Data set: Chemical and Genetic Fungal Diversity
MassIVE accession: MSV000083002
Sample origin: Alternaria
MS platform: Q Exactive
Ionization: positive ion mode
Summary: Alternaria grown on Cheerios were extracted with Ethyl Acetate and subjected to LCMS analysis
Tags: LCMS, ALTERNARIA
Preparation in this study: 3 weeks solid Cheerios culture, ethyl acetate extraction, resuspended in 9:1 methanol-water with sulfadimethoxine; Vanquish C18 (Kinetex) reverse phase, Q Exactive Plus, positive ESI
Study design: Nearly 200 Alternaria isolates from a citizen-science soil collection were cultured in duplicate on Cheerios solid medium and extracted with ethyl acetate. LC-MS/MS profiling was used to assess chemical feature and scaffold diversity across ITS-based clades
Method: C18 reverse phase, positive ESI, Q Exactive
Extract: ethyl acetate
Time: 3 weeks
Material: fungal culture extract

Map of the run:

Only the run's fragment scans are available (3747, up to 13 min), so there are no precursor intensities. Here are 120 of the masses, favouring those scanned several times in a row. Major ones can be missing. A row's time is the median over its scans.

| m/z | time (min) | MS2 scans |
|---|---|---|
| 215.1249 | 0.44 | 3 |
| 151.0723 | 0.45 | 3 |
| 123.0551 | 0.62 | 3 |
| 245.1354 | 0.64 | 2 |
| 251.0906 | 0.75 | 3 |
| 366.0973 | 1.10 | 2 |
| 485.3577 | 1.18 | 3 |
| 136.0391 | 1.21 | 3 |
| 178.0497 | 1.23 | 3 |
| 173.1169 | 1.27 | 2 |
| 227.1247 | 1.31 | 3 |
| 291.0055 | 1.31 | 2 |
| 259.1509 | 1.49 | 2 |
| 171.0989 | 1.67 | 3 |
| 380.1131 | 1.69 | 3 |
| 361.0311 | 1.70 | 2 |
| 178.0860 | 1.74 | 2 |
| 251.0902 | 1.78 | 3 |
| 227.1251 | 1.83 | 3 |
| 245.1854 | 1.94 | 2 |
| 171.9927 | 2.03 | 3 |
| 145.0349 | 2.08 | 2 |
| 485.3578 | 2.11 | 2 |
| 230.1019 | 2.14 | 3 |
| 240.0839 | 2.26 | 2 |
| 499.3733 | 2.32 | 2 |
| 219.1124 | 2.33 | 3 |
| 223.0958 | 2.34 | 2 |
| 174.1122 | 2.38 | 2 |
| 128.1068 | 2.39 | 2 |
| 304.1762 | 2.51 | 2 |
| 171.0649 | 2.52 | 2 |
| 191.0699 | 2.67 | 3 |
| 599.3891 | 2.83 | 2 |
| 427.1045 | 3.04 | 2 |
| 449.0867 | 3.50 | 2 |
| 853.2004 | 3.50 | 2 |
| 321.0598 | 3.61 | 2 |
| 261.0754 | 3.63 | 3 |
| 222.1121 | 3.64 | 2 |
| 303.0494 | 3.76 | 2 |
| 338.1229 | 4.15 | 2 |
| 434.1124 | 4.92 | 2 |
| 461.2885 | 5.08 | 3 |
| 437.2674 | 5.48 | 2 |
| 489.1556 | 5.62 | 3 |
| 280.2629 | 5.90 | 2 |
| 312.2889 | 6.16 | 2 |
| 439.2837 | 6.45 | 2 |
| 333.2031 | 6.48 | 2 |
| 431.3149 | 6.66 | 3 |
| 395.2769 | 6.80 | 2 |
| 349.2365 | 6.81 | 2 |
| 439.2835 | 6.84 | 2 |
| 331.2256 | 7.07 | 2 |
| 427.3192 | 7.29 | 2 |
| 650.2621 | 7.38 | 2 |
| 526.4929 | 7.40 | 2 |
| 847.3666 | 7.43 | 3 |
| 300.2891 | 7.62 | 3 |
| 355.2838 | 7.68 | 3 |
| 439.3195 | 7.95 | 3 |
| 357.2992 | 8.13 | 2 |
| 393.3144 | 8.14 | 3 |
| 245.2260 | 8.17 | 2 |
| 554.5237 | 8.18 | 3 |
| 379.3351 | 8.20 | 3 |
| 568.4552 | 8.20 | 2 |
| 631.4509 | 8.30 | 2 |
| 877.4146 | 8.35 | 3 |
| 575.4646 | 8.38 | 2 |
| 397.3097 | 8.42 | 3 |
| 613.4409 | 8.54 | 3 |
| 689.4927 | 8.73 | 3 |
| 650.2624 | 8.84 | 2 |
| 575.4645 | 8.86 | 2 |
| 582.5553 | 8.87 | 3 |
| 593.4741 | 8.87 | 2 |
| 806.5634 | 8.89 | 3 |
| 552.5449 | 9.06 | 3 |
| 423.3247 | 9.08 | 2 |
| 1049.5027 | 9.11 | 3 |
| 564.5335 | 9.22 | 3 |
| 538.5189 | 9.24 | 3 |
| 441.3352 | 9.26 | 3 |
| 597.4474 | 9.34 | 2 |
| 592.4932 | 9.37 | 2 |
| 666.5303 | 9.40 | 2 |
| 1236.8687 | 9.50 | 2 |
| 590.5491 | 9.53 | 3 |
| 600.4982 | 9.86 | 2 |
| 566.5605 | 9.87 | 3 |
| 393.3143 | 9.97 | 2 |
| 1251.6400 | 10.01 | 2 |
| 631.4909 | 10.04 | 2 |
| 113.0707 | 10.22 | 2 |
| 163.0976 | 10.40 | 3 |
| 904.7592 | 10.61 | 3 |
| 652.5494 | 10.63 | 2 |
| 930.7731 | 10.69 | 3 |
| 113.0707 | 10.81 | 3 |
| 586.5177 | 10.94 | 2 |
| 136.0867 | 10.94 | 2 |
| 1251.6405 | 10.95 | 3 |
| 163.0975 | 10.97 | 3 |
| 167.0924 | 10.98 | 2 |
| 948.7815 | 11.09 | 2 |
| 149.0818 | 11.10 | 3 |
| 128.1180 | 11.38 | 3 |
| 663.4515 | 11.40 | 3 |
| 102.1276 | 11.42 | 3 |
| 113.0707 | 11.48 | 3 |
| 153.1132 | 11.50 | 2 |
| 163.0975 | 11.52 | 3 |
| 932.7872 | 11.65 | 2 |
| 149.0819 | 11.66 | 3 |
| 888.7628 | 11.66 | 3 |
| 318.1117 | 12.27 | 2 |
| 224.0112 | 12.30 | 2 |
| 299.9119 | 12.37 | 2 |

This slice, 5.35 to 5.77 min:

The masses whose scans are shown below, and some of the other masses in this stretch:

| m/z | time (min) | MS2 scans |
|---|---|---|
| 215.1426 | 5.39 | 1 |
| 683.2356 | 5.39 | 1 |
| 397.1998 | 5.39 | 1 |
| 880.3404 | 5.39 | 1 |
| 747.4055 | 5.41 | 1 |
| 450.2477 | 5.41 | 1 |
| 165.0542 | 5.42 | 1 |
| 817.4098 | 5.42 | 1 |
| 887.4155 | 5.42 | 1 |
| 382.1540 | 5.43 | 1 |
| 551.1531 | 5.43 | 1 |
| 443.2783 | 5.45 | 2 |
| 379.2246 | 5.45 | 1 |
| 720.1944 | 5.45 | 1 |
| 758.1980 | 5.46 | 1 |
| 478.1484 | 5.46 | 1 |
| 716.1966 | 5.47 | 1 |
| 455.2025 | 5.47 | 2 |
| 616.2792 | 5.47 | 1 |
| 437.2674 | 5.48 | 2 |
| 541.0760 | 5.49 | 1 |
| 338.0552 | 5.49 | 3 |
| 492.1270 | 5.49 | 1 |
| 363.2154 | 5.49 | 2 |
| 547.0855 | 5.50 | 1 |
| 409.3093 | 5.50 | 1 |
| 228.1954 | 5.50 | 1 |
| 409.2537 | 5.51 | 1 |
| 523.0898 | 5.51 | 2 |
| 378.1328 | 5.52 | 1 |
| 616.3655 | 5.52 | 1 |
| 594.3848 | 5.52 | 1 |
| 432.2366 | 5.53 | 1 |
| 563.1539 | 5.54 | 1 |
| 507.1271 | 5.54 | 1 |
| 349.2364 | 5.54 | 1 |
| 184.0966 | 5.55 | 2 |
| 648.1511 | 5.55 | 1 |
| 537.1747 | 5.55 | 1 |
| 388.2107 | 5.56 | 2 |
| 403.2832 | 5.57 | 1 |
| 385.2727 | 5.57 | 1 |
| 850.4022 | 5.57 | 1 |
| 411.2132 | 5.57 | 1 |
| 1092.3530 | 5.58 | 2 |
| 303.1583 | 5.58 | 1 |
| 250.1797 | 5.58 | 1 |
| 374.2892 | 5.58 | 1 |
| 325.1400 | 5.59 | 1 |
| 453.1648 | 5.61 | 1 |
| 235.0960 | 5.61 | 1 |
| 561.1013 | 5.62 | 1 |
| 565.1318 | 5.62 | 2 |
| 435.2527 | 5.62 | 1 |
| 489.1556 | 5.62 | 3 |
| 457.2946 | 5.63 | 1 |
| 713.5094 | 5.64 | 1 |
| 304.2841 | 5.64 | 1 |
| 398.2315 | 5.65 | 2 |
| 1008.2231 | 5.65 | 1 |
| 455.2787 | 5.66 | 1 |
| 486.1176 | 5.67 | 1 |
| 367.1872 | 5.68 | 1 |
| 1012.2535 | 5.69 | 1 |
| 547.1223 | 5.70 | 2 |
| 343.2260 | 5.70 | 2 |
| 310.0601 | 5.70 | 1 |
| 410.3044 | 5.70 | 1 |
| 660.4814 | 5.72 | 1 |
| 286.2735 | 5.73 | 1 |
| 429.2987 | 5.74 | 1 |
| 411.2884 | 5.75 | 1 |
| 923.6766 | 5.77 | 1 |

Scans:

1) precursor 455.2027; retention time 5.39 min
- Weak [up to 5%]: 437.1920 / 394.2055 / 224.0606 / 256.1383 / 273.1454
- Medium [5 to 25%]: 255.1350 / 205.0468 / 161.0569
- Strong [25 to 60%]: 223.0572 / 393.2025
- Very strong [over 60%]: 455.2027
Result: Assigned ions: 437.1920 C24H30NaO6+, 393.2025 C23H30NaO4+, 255.1350 C15H20NaO2+, 223.0572 C9H12NaO5+, 205.0468 C9H10NaO4+, 161.0569 C8H10NaO2+. Likely formula C24H32O7 ([M+Na]+, ion C24H32NaO7+).

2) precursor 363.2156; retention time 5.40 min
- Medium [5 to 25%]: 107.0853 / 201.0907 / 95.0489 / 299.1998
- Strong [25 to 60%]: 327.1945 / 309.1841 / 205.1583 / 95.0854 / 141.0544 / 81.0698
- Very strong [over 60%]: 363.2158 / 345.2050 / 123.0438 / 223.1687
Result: Fragment formulas: 345.2050 C21H29O4+, 123.0438 C7H7O2+. Ion formula C21H31O5+; adduct and structure open. Likely class: Prenol lipids.

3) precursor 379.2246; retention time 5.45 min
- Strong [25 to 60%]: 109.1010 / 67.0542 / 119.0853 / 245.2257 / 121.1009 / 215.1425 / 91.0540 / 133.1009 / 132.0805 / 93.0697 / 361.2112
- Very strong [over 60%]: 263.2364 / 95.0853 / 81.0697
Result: Low-mass fragments fit 119.0853 C9H11+, 109.1010 C8H13+, 95.0853 C7H11+, 81.0697 C6H9+, 67.0542 C5H7+. No formula scored well. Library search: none.

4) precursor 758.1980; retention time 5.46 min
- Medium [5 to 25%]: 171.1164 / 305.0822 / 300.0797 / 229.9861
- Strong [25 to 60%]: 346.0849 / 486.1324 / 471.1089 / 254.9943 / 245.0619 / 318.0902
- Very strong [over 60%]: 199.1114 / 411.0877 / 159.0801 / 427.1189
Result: Low-mass fragments fit 171.1164 C13H15+. No formula scored well. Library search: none.

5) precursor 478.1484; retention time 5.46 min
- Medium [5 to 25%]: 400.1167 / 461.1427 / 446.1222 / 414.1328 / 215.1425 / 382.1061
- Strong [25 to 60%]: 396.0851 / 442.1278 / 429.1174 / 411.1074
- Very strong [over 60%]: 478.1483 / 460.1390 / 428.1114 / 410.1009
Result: Assigned product ions: 460.1390 C26H22NO7+, 442.1278 C26H20NO6+, 428.1114 C25H18NO6+, 411.1074 C22H19O8+, 410.1009 C25H16NO5+, 396.0851 C24H14NO5+. Ion formula C26H24NO8+; adduct and structure open.

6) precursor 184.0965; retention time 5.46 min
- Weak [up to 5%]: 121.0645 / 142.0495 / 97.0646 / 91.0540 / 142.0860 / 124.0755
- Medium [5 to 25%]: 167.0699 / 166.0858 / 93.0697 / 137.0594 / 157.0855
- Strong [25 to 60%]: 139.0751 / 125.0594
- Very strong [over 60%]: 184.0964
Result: Fragment formulas: 167.0699 C9H11O3+, 166.0858 C9H12NO2+, 139.0751 C8H11O2+, 137.0594 C8H9O2+, 125.0594 C7H9O2+, 93.0697 C7H9+. Likely formula C9H13NO3 ([M+H]+, ion C9H14NO3+).
Ranked candidates for C9H13NO3 [M+H]+: 3-Aipta, CC(=O)C1=C(O)C(C(C)C)NC1=O 0.15; something else 0.85

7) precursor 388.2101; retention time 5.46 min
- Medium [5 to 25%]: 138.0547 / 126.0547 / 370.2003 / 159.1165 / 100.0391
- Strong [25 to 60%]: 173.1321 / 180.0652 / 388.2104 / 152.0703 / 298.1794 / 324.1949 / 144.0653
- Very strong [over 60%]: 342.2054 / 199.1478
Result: Fragment formulas: 342.2054 C21H28NO3+, 199.1478 C15H19+. Ion formula C22H30NO5+; adduct and structure open.

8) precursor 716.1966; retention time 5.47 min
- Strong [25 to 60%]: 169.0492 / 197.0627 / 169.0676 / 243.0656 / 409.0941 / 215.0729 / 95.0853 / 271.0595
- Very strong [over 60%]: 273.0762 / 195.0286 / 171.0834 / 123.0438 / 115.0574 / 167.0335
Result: Low-mass fragments fit 169.0492 C8H9O4+, 123.0438 C7H7O2+, 95.0853 C7H11+. No formula scored well. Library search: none.

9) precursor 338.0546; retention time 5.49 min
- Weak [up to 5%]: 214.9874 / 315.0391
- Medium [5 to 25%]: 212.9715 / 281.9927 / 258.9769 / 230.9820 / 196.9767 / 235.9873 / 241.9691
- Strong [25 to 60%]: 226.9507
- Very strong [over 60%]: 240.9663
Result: Likely inorganic or metal-containing ion.

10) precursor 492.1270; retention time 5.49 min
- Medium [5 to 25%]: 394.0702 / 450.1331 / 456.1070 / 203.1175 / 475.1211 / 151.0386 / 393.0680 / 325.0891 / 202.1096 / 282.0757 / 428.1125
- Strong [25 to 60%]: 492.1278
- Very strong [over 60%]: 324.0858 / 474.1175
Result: Losses from the precursor: H2O to 474.1175, 2 H2O to 456.1070. No formula scored well. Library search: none.

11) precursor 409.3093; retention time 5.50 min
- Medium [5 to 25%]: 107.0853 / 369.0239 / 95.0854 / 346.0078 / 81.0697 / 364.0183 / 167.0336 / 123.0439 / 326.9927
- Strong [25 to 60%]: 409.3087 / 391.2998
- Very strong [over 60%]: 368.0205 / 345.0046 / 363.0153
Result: Losses from the precursor: H2O to 391.2998. Low-mass fragments fit 123.0439 C7H7O2+, 107.0853 C8H11+, 95.0854 C7H11+, 81.0697 C6H9+. No formula scored well. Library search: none.

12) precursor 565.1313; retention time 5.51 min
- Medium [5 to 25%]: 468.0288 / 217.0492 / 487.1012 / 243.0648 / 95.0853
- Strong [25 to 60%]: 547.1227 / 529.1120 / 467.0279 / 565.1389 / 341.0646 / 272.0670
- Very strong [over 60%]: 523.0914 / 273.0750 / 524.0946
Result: Likely formula C29H24O12 ([M+H]+, ion C29H25O12+). A better scan would help confirm this.

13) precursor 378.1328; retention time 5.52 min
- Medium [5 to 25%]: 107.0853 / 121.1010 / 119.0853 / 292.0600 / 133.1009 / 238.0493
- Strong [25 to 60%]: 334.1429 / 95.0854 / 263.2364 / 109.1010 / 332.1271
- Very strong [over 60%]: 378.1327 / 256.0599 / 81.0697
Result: Assigned ions: 334.1429 C21H20NO3+, 332.1271 C21H18NO3+, 256.0599 C14H10NO4+, 109.1010 C8H13+, 95.0854 C7H11+, 81.0697 C6H9+. Best ion formula, uncertain: C22H20NO5+.

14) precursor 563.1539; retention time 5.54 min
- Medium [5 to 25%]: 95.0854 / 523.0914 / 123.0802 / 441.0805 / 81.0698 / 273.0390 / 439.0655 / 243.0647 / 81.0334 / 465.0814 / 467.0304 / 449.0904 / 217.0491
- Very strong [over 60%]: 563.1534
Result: Low-mass fragments fit 123.0802 C8H11O+, 95.0854 C7H11+, 81.0698 C6H9+, 81.0334 C5H5O+. No formula scored well. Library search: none.

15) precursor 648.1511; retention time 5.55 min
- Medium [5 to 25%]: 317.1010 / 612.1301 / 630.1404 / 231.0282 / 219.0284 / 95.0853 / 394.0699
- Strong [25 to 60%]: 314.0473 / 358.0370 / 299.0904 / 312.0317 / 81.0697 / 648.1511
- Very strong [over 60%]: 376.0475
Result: Losses from the precursor: H2O to 630.1404, 2 H2O to 612.1301. Low-mass fragments fit 95.0853 C7H11+, 81.0697 C6H9+. Ranked ion formulas (unconfirmed): C27H31NNaO16+ 0.28; C24H30N3O18+ 0.10. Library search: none.

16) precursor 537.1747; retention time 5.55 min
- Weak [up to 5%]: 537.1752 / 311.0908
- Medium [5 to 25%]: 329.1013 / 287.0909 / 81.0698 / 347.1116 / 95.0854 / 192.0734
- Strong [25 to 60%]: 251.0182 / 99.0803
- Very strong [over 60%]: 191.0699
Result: Low-mass fragments fit 99.0803 C6H11O+, 95.0854 C7H11+, 81.0698 C6H9+. No formula scored well. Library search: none.

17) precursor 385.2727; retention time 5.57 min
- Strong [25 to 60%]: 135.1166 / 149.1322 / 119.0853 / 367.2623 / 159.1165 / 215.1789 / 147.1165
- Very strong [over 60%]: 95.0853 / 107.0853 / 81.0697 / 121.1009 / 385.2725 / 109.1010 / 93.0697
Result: Fragment formulas: 107.0853 C8H11+, 95.0853 C7H11+, 81.0697 C6H9+. Ion formula C25H37O3+; adduct and structure open.

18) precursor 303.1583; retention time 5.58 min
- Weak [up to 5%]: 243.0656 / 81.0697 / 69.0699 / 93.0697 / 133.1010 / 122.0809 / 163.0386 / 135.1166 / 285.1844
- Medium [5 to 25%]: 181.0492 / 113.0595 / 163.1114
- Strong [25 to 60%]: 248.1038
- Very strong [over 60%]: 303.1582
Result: Assigned product ions: 181.0492 C9H9O4+, 163.1114 C11H15O+, 113.0595 C6H9O2+. Ion formula C18H23O4+; adduct and structure open.

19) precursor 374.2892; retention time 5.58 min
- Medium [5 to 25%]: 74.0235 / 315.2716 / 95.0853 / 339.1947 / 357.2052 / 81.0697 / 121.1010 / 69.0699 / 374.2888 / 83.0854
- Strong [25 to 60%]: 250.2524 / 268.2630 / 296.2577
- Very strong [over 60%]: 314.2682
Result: Fragments: 314.2682 C18H36NO3+, 296.2577 C18H34NO2+, 268.2630 C17H34NO+, 250.2524 C17H32N+, 95.0853 C7H11+, 74.0235 C2H4NO2+. Likely formula C20H39NO5 ([M+H]+, ion C20H40NO5+). Likely class: Carboxylic acids and derivatives.
Ranked candidates for C20H39NO5 [M+H]+: CCCCCCCCCCCCCC(CC(O)C(N)C(=O)O)OC(C)=O (in silico) 0.12; something else 0.88

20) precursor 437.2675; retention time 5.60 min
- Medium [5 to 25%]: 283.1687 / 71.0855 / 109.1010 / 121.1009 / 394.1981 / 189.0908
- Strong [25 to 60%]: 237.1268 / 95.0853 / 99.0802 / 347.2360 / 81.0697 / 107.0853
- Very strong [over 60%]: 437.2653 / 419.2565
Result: Assigned ions: 419.2565 C28H35O3+, 237.1268 C17H17O+, 95.0853 C7H11+. Ion formula C28H37O4+; adduct and structure open.

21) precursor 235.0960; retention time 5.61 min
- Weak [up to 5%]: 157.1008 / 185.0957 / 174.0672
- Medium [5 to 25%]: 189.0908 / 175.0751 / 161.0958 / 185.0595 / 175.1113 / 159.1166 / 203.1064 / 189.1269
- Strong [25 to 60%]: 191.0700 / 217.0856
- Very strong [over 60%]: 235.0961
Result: Peaks explained: 217.0856 C13H13O3+, 191.0700 C11H11O3+. Ion formula C13H15O4+; adduct and structure open.

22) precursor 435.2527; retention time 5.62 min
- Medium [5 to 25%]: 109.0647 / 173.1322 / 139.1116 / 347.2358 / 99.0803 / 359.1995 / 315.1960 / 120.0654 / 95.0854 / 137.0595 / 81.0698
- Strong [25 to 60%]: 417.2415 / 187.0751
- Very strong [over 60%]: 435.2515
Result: Best ion formula, uncertain: C28H35O4+. Another ion of the same compound would help confirm this.

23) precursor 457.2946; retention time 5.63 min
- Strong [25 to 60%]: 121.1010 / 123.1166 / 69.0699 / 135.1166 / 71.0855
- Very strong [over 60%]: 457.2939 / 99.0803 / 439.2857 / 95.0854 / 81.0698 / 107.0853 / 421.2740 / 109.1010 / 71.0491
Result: Losses from the precursor: 2 H2O to 421.2740. Peaks explained: 99.0803 C6H11O+, 95.0854 C7H11+. Best ion formula, uncertain: C28H41O5+.

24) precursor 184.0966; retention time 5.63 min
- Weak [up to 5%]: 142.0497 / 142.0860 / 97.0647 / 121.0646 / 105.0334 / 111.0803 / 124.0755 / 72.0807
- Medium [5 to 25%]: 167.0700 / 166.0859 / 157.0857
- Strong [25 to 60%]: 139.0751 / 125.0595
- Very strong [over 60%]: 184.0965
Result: Peaks explained: 167.0700 C9H11O3+, 139.0751 C8H11O2+, 125.0595 C7H9O2+. Likely formula C9H13NO3 ([M+H]+, ion C9H14NO3+).
Ranked candidates for C9H13NO3 [M+H]+: 3-Aipta, CC(=O)C1=C(O)C(C(C)C)NC1=O 0.15; something else 0.85

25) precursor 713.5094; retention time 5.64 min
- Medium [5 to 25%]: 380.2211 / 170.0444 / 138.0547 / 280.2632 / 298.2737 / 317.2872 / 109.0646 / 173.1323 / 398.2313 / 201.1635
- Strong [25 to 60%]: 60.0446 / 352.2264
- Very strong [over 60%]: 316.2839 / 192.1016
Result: Low-mass fragments fit 173.1323 C13H17+, 170.0444 C7H8NO4+, 138.0547 C7H8NO2+, 109.0646 C7H9O+, 60.0446 C2H6NO+. No formula scored well. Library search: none.

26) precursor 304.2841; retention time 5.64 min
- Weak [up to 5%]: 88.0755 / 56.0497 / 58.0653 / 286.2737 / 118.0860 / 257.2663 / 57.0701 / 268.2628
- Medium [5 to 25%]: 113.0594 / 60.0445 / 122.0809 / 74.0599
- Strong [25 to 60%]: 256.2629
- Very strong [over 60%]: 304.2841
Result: Fragment formulas: 256.2629 C16H34NO+, 122.0809 C4H12NO3+, 113.0594 C6H9O2+, 88.0755 C4H10NO+, 74.0599 C3H8NO+, 60.0445 C2H6NO+. Ion formula C17H38NO3+; adduct and structure open. Likely class: Organonitrogen compounds.

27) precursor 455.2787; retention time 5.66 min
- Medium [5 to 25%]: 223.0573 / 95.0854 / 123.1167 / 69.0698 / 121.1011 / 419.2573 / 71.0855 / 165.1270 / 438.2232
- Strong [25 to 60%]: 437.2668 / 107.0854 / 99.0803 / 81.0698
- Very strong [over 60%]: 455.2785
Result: Assigned product ions: 437.2668 C28H37O4+, 107.0854 C8H11+, 99.0803 C6H11O+, 81.0698 C6H9+. Ion formula C28H39O5+; adduct and structure open.

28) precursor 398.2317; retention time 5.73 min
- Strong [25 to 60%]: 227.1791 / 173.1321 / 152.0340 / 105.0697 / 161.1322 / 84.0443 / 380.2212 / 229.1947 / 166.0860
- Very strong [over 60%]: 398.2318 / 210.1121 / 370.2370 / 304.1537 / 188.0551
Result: Peaks explained: 370.2370 C23H32NO3+, 304.1537 C17H22NO4+, 227.1791 C17H23+, 210.1121 C11H16NO3+, 173.1321 C13H17+, 152.0340 C7H6NO3+. Likely formula C24H31NO4 ([M+H]+, ion C24H32NO4+).
Ranked candidates for C24H31NO4 [M+H]+: Altercrasin E, CC=CC1C=C2C=CC3CC(C)CCC3C2(C)C(=O)C12C(=O)NC(C(C)O)C2=O 0.10; CC=CC=CC1C=CC2CC(C)C=CC2C1(C)C(O)=C1C(=O)NC(C(C)O)C1=O (in silico) 0.10; something else 0.80

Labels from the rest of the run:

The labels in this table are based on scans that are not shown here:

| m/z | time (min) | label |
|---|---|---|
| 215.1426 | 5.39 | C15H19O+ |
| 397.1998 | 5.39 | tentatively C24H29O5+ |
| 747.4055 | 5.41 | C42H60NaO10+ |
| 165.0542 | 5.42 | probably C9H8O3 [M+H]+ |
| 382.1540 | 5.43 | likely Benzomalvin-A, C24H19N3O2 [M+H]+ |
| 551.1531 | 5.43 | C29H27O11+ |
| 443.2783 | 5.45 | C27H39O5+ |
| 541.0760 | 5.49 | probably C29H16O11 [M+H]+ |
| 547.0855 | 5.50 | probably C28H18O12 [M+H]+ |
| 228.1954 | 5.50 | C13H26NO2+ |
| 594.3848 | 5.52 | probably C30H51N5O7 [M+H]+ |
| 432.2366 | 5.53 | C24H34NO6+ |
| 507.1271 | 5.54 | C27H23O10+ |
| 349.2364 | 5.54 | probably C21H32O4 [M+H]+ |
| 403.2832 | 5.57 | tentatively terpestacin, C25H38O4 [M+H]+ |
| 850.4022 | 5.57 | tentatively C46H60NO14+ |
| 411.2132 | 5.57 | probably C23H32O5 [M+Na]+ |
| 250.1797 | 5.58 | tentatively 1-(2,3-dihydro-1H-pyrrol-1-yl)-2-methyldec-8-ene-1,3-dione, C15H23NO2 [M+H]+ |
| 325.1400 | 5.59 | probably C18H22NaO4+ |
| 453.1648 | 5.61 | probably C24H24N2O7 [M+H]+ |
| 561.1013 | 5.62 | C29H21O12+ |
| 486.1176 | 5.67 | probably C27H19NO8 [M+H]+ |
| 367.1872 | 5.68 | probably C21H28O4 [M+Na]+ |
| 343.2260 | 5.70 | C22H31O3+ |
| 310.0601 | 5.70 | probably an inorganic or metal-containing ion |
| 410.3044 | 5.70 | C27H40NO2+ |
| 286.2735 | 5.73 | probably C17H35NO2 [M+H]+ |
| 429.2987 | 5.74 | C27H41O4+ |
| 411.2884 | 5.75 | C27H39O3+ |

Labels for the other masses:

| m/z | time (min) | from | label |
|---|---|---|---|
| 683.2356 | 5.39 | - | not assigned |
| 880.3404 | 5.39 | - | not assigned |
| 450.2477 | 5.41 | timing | probably [M+NH4]+ of the molecule that gives 455.2025 (C24H32O7) |
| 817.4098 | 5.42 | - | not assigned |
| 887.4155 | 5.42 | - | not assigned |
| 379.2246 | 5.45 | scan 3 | not assigned |
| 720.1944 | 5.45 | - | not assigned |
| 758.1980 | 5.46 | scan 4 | not assigned |
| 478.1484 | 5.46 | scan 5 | C26H24NO8+ |
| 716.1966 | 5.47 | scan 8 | not assigned |
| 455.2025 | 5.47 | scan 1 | probably C24H32O7 [M+Na]+ |
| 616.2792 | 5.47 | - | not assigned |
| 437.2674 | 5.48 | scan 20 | C28H37O4+ |
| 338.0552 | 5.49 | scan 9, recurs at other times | probably an inorganic or metal-containing ion (perhaps background, or a peak's tail) |
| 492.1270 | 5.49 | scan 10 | not assigned |
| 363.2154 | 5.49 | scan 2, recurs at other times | C21H31O5+ (perhaps background, or a peak's tail) |
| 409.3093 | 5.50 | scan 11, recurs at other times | not assigned (perhaps background, or a peak's tail) |
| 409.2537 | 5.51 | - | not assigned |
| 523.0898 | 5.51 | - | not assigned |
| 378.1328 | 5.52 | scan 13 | tentatively C22H20NO5+ |
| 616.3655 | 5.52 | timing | probably [M+Na]+ of the molecule that gives 594.3848 (C30H51N5O7) |
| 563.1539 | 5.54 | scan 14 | not assigned |
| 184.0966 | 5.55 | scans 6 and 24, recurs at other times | probably C9H13NO3 [M+H]+ (perhaps background, or a peak's tail) |
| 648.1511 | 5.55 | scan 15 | not assigned |
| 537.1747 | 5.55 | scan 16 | not assigned |
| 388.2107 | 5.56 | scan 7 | C22H30NO5+ |
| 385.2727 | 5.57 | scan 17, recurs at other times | C25H37O3+ (perhaps background, or a peak's tail) |
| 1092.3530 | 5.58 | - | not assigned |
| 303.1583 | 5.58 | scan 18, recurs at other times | C18H23O4+ (perhaps background, or a peak's tail) |
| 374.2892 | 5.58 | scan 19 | probably C20H39NO5 [M+H]+ |
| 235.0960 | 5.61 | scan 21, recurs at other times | C13H15O4+ (perhaps background, or a peak's tail) |
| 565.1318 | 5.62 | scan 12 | probably C29H24O12 [M+H]+ |
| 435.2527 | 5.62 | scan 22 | tentatively C28H35O4+ |
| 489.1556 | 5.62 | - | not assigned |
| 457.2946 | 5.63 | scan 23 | tentatively C28H41O5+ |
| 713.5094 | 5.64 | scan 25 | not assigned |
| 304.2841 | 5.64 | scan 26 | C17H38NO3+ |
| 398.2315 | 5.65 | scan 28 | probably C24H31NO4 [M+H]+ |
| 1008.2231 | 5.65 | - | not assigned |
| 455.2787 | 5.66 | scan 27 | C28H39O5+ |
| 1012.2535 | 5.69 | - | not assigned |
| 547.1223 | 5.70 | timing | probably [M+H-H2O]+ of the molecule that gives 565.1318 (C29H24O12) |
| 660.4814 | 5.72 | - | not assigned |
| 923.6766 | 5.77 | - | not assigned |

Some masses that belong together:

- At 5.47 min, 2 masses probably come from one molecule, C24H32O7: 455.2025 [M+Na]+ and 450.2477 [M+NH4]+.
- At 5.52 min, 2 masses probably come from one molecule, C30H51N5O7: 594.3848 [M+H]+ and 616.3655 [M+Na]+.
- At 5.62 min, 2 masses probably come from one molecule, C29H24O12: 565.1318 [M+H]+ and 547.1223 [M+H-H2O]+.